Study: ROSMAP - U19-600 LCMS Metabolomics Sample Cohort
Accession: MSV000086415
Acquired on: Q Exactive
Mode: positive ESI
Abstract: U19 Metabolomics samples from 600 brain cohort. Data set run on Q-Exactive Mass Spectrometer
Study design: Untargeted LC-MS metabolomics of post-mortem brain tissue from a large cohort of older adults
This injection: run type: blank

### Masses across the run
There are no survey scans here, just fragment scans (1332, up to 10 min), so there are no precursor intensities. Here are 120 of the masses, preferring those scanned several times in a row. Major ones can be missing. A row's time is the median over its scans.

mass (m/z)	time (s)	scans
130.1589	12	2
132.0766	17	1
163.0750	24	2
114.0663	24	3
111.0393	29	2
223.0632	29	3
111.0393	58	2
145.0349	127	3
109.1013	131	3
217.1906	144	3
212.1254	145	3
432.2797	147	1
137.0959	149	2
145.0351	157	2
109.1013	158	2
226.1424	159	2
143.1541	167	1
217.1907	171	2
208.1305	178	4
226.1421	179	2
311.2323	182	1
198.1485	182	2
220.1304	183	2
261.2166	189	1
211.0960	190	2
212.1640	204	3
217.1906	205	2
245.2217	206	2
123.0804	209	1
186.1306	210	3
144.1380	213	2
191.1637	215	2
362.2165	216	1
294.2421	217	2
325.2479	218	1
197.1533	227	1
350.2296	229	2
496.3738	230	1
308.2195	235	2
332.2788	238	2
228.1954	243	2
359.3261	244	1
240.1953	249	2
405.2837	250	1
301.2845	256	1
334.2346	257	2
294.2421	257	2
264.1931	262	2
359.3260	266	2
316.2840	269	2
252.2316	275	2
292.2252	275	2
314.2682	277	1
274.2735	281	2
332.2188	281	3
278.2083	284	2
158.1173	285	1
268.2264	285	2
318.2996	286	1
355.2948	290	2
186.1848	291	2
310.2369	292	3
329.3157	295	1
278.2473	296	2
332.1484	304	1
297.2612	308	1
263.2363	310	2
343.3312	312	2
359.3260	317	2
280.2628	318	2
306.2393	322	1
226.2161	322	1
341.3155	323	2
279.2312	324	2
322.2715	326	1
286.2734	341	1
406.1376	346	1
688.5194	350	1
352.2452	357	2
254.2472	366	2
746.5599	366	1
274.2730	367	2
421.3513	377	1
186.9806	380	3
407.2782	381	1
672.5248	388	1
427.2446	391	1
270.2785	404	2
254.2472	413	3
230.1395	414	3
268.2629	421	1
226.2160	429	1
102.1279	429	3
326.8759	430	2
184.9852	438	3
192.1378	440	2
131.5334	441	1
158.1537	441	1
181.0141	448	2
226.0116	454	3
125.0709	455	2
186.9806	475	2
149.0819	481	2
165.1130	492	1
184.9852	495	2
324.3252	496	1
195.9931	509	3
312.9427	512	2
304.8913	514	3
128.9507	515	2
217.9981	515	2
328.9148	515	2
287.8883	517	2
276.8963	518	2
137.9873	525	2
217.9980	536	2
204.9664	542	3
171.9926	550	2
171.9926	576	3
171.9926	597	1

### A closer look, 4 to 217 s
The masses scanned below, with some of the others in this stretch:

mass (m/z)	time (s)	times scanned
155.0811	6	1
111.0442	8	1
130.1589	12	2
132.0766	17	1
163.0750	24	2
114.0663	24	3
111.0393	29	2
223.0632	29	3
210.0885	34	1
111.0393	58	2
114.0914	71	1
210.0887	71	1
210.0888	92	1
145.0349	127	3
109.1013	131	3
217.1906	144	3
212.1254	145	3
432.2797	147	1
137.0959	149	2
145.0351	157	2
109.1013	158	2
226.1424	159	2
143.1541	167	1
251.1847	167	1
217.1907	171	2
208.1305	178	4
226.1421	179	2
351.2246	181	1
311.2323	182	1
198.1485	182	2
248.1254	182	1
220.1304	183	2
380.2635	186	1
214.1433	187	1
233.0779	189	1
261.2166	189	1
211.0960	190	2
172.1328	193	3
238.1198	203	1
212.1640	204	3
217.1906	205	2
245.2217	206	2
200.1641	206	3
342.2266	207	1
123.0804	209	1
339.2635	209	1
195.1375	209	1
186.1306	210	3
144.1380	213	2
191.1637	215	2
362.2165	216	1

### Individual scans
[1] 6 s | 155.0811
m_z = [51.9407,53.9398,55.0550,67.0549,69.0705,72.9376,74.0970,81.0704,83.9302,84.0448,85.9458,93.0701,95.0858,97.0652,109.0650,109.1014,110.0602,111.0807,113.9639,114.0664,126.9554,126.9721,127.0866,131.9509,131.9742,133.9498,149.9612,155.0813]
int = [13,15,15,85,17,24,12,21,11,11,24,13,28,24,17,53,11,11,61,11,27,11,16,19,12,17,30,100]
Tentative composition C7H11N2O2+.

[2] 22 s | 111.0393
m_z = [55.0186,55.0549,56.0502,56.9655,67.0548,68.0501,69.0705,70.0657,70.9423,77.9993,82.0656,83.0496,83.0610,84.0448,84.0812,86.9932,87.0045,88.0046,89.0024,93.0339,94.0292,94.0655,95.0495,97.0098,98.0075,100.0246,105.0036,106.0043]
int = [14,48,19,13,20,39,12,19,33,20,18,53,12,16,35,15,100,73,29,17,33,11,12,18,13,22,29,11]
No annotation.

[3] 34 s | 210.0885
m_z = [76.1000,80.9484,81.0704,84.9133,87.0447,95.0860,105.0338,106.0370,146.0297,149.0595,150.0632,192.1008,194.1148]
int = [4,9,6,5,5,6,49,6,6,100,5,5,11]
The ion is C9H17KNO2+. This ion alone may not settle the call.
Fragment ions:
  m/z 81.0704 C6H9+
  m/z 87.0447 C4H7O2+
  m/z 95.0860 C7H11+

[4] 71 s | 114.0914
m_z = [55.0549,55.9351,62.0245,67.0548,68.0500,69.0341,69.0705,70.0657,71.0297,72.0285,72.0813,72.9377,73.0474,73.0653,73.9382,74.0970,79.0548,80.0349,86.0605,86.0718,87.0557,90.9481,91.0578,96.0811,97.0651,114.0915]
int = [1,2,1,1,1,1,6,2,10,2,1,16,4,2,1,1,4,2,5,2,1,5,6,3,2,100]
The ion is C6H12NO+.

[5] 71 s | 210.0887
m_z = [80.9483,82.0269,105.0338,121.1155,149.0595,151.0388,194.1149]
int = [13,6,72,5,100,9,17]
Tentative composition C9H17KNO2+. This ion alone may not settle the call.

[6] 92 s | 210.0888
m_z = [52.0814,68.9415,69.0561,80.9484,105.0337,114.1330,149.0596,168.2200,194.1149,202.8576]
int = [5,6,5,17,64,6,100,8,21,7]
The ion is C9H17KNO2+. This ion alone may not settle the call.

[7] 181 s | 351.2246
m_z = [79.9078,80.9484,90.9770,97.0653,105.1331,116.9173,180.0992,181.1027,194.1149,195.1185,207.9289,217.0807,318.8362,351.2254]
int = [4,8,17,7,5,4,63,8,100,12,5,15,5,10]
Tentative composition C17H32N2NaO4+. This ion alone may not settle the call.
Fragment ions:
  m/z 97.0653 C6H9O+
  m/z 180.0992 C8H15NNaO2+
  m/z 194.1149 C9H17NNaO2+
  m/z 351.2254 precursor

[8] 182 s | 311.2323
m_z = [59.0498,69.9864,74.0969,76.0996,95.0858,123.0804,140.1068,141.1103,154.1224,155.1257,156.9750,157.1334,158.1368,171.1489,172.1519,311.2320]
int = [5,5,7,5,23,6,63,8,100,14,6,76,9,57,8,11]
The ion is C17H31N2O3+. Likely class: Carboxylic acids and derivatives.
Fragment ions:
  m/z 59.0498 C3H7O+
  m/z 74.0969 C4H12N+
  m/z 95.0858 C7H11+
  m/z 123.0804 C8H11O+
  m/z 140.1068 C8H14NO+
  m/z 154.1224 C9H16NO+
  m/z 157.1334 C8H17N2O+
  m/z 171.1489 C9H19N2O+
  m/z 311.2320 precursor

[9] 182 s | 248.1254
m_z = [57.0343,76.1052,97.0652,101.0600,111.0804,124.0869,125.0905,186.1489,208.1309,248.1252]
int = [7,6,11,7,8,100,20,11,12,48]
Tentative composition C12H19NNaO3+. This ion alone may not settle the call.
Fragment ions:
  m/z 57.0343 C3H5O+
  m/z 97.0652 C6H9O+
  m/z 101.0600 C5H9O2+
  m/z 111.0804 C7H11O+
  m/z 248.1252 precursor

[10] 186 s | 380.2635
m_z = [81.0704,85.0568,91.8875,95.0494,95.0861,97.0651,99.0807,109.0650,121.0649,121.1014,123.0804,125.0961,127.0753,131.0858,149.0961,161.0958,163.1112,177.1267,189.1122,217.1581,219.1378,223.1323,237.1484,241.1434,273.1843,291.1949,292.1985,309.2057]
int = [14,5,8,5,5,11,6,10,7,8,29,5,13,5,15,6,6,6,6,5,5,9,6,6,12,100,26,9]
C18H38NO7+; most likely C18H34O7 as [M+NH4]+. No structure assigned.
Fragment ions:
  m/z 81.0704 C6H9+
  m/z 95.0494 C6H7O+
  m/z 95.0861 C7H11+
  m/z 97.0651 C6H9O+
  m/z 99.0807 C6H11O+
  m/z 109.0650 C7H9O+
  m/z 121.0649 C8H9O+
  m/z 121.1014 C9H13+
  m/z 123.0804 C8H11O+
  m/z 125.0961 C8H13O+
  m/z 127.0753 C7H11O2+
  m/z 131.0858 C10H11+
  m/z 149.0961 C10H13O+
  m/z 161.0958 C11H13O+
  m/z 163.1112 C11H15O+
  m/z 177.1267 C12H17O+
  m/z 189.1122 C9H17O4+
  m/z 217.1581 C15H21O+
  m/z 291.1949 C18H27O3+
  m/z 309.2057 C18H29O4+

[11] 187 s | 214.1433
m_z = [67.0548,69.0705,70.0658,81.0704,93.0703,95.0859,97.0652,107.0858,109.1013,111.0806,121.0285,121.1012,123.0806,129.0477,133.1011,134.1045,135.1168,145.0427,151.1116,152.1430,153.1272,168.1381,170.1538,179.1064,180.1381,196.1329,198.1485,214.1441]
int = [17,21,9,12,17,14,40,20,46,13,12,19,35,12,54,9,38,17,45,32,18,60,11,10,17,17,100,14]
The ion is C11H20NO3+.
Fragment ions:
  m/z 67.0548 C5H7+
  m/z 69.0705 C5H9+
  m/z 70.0658 C4H8N+
  m/z 81.0704 C6H9+
  m/z 93.0703 C7H9+
  m/z 95.0859 C7H11+
  m/z 97.0652 C6H9O+
  m/z 107.0858 C8H11+
  m/z 109.1013 C8H13+
  m/z 111.0806 C7H11O+
  m/z 121.1012 C9H13+ loss of C2H7NO3
  m/z 123.0806 C8H11O+ loss of C3H9NO2
  m/z 133.1011 C10H13+
  m/z 135.1168 C10H15+ loss of CH5NO3
  m/z 151.1116 C10H15O+ loss of CH5NO2
  m/z 152.1430 C10H18N+ loss of CH2O3
  m/z 153.1272 C10H17O+ loss of CH3NO2
  m/z 168.1381 C10H18NO+ loss of CH2O2
  m/z 170.1538 C10H20NO+ loss of CO2
  m/z 179.1064 C11H15O2+ loss of H2O + NH3
  m/z 196.1329 C11H18NO2+ loss of H2O
  m/z 214.1441 precursor

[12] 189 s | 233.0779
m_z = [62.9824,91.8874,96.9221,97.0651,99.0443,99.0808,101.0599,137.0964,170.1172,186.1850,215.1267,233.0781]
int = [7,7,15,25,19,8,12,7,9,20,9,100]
C11H14NaO4+; most likely C11H14O4 as [M+Na]+. No structure assigned. Likely class: Benzene and substituted derivatives. This ion alone may not settle the call.
Fragment ions:
  m/z 97.0651 C6H9O+
  m/z 99.0443 C5H7O2+
  m/z 99.0808 C6H11O+
  m/z 101.0599 C5H9O2+
  m/z 137.0964 C9H13O+ loss of C2HNaO3
  m/z 233.0781 precursor

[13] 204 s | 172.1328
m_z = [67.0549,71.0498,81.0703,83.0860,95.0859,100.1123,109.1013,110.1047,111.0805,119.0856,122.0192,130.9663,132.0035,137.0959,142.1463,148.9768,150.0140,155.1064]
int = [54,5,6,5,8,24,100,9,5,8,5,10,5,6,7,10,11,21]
The ion is C9H18NO2+.
Fragment ions:
  m/z 67.0549 C5H7+
  m/z 71.0498 C4H7O+
  m/z 81.0703 C6H9+ loss of C3H9NO2
  m/z 83.0860 C6H11+ loss of C3H7NO2
  m/z 95.0859 C7H11+ loss of C2H7NO2
  m/z 109.1013 C8H13+ loss of CH5NO2
  m/z 111.0805 C7H11O+ loss of C2H7NO
  m/z 119.0856 C9H11+ loss of 2 H2O + NH3
  m/z 137.0959 C9H13O+ loss of H2O + NH3
  m/z 155.1064 C9H15O2+ loss of NH3

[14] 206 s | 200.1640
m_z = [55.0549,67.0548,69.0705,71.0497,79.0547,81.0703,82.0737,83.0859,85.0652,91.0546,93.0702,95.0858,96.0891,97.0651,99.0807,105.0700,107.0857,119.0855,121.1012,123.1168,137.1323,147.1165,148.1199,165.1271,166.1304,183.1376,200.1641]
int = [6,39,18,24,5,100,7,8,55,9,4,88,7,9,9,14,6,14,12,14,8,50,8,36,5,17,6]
The ion is C11H22NO2+.
Fragment ions:
  m/z 55.0549 C4H7+
  m/z 67.0548 C5H7+
  m/z 69.0705 C5H9+
  m/z 71.0497 C4H7O+
  m/z 79.0547 C6H7+
  m/z 81.0703 C6H9+
  m/z 83.0859 C6H11+
  m/z 85.0652 C5H9O+
  m/z 91.0546 C7H7+
  m/z 93.0702 C7H9+
  m/z 95.0858 C7H11+
  m/z 97.0651 C6H9O+
  m/z 99.0807 C6H11O+
  m/z 105.0700 C8H9+
  m/z 107.0857 C8H11+
  m/z 119.0855 C9H11+
  m/z 121.1012 C9H13+
  m/z 123.1168 C9H15+ loss of C2H7NO2
  m/z 137.1323 C10H17+ loss of CH5NO2
  m/z 147.1165 C11H15+ loss of 2 H2O + NH3
  m/z 165.1271 C11H17O+ loss of H2O + NH3
  m/z 183.1376 C11H19O2+ loss of NH3
  m/z 200.1641 precursor

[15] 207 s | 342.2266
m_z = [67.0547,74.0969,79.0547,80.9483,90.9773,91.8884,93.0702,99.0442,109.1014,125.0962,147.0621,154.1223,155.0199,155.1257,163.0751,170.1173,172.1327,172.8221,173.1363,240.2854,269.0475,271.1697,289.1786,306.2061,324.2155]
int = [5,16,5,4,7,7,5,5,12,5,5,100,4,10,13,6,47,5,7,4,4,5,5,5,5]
C18H32NO5+; most likely C18H31NO5 as [M+H]+. No structure assigned.
Chance of each structure for C18H31NO5 [M+H]+:
  O=C(O)CCCCCCCC(=O)NCC1(CC(=O)O)CCCCC1 (in silico), p=0.12
  not listed, p=0.88
Fragment ions:
  m/z 67.0547 C5H7+
  m/z 74.0969 C4H12N+
  m/z 79.0547 C6H7+
  m/z 93.0702 C7H9+
  m/z 99.0442 C5H7O2+
  m/z 109.1014 C8H13+
  m/z 125.0962 C8H13O+
  m/z 154.1223 C9H16NO+
  m/z 163.0751 C10H11O2+
  m/z 170.1173 C9H16NO2+
  m/z 172.1327 C9H18NO2+
  m/z 271.1697 C18H23O2+
  m/z 306.2061 C18H28NO3+ loss of 2 H2O

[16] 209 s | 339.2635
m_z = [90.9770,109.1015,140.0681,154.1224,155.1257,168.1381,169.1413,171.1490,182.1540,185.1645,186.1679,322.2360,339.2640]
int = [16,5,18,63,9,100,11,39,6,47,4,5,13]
The ion is C19H35N2O3+.
Fragment ions:
  m/z 109.1015 C8H13+
  m/z 154.1224 C9H16NO+
  m/z 168.1381 C10H18NO+
  m/z 171.1490 C9H19N2O+
  m/z 182.1540 C11H20NO+
  m/z 185.1645 C10H21N2O+
  m/z 339.2640 precursor

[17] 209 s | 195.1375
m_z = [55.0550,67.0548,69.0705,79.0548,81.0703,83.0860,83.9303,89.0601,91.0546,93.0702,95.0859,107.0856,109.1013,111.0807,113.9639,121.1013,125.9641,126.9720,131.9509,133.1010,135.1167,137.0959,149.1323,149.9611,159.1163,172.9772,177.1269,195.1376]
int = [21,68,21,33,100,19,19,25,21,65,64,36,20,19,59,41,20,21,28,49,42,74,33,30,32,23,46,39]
The ion is C12H19O2+.
Fragment ions:
  m/z 55.0550 C4H7+
  m/z 67.0548 C5H7+
  m/z 69.0705 C5H9+
  m/z 79.0548 C6H7+
  m/z 81.0703 C6H9+
  m/z 83.0860 C6H11+
  m/z 91.0546 C7H7+
  m/z 93.0702 C7H9+
  m/z 95.0859 C7H11+
  m/z 107.0856 C8H11+ loss of C4H8O2
  m/z 109.1013 C8H13+ loss of C4H6O2
  m/z 111.0807 C7H11O+ loss of C5H8O
  m/z 121.1013 C9H13+ loss of C3H6O2
  m/z 133.1010 C10H13+ loss of C2H6O2
  m/z 135.1167 C10H15+ loss of C2H4O2
  m/z 137.0959 C9H13O+ loss of C3H6O
  m/z 149.1323 C11H17+ loss of CH2O2
  m/z 159.1163 C12H15+ loss of 2 H2O
  m/z 177.1269 C12H17O+ loss of H2O
  m/z 195.1376 precursor

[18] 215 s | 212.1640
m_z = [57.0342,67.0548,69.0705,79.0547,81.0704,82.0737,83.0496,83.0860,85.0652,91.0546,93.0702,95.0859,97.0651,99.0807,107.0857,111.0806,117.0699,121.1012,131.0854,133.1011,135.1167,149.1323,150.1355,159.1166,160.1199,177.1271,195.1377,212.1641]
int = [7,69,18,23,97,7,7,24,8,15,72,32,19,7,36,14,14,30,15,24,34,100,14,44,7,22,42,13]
The ion is C12H22NO2+.
Fragment ions:
  m/z 57.0342 C3H5O+
  m/z 67.0548 C5H7+
  m/z 69.0705 C5H9+
  m/z 79.0547 C6H7+
  m/z 81.0704 C6H9+
  m/z 83.0496 C5H7O+
  m/z 83.0860 C6H11+
  m/z 85.0652 C5H9O+
  m/z 91.0546 C7H7+
  m/z 93.0702 C7H9+
  m/z 95.0859 C7H11+
  m/z 97.0651 C6H9O+
  m/z 99.0807 C6H11O+
  m/z 107.0857 C8H11+
  m/z 111.0806 C7H11O+
  m/z 117.0699 C9H9+
  m/z 121.1012 C9H13+ loss of C3H9NO2
  m/z 131.0854 C10H11+
  m/z 133.1011 C10H13+
  m/z 135.1167 C10H15+ loss of C2H7NO2
  m/z 149.1323 C11H17+ loss of CH5NO2
  m/z 159.1166 C12H15+ loss of 2 H2O + NH3
  m/z 177.1271 C12H17O+ loss of H2O + NH3
  m/z 195.1377 C12H19O2+ loss of NH3
  m/z 212.1641 precursor

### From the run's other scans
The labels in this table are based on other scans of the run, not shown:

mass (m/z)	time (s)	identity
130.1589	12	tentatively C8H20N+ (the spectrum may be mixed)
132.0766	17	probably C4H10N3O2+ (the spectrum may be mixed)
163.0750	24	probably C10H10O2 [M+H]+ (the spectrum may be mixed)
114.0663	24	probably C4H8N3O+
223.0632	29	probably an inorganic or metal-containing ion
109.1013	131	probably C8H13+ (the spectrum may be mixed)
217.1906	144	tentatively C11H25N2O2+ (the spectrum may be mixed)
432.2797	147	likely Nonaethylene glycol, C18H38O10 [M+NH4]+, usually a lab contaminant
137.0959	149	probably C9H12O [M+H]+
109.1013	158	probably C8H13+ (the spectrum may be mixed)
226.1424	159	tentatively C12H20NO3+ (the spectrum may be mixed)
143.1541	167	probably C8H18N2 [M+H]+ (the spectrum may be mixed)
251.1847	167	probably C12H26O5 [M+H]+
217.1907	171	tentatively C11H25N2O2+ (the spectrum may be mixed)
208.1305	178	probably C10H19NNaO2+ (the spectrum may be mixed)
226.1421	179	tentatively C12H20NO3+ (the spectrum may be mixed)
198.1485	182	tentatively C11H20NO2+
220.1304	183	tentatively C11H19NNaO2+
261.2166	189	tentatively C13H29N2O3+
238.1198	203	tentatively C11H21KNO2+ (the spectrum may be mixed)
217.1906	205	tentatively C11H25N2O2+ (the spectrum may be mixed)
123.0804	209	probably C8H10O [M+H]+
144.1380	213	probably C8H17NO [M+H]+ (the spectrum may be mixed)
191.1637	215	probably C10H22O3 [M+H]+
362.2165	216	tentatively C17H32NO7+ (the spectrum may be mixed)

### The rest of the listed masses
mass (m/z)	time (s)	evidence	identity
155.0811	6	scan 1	tentatively C7H11N2O2+
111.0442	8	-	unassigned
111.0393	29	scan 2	unassigned
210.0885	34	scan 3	probably C9H17KNO2+
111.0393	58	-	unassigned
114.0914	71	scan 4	probably C6H12NO+
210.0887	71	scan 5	tentatively C9H17KNO2+
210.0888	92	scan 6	probably C9H17KNO2+
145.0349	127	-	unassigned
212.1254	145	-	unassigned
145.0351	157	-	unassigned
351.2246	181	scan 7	tentatively C17H32N2NaO4+
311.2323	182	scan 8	C17H31N2O3+
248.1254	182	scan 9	tentatively C12H19NNaO3+
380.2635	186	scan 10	probably C18H34O7 [M+NH4]+
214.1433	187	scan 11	C11H20NO3+
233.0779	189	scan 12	probably C11H14O4 [M+Na]+
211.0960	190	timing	probably [M+H]+ of the molecule that gives 233.0779 (C11H14O4)
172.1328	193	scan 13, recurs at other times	C9H18NO2+ (perhaps background, or a peak's tail)
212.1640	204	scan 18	C12H22NO2+
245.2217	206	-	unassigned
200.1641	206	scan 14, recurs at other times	C11H22NO2+ (perhaps background, or a peak's tail)
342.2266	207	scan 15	probably C18H31NO5 [M+H]+
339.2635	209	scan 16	C19H35N2O3+
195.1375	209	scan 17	C12H19O2+
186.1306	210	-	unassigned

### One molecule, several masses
- At 189 s, 2 masses probably come from one molecule, C11H14O4: 233.0779 [M+Na]+ and 211.0960 [M+H]+.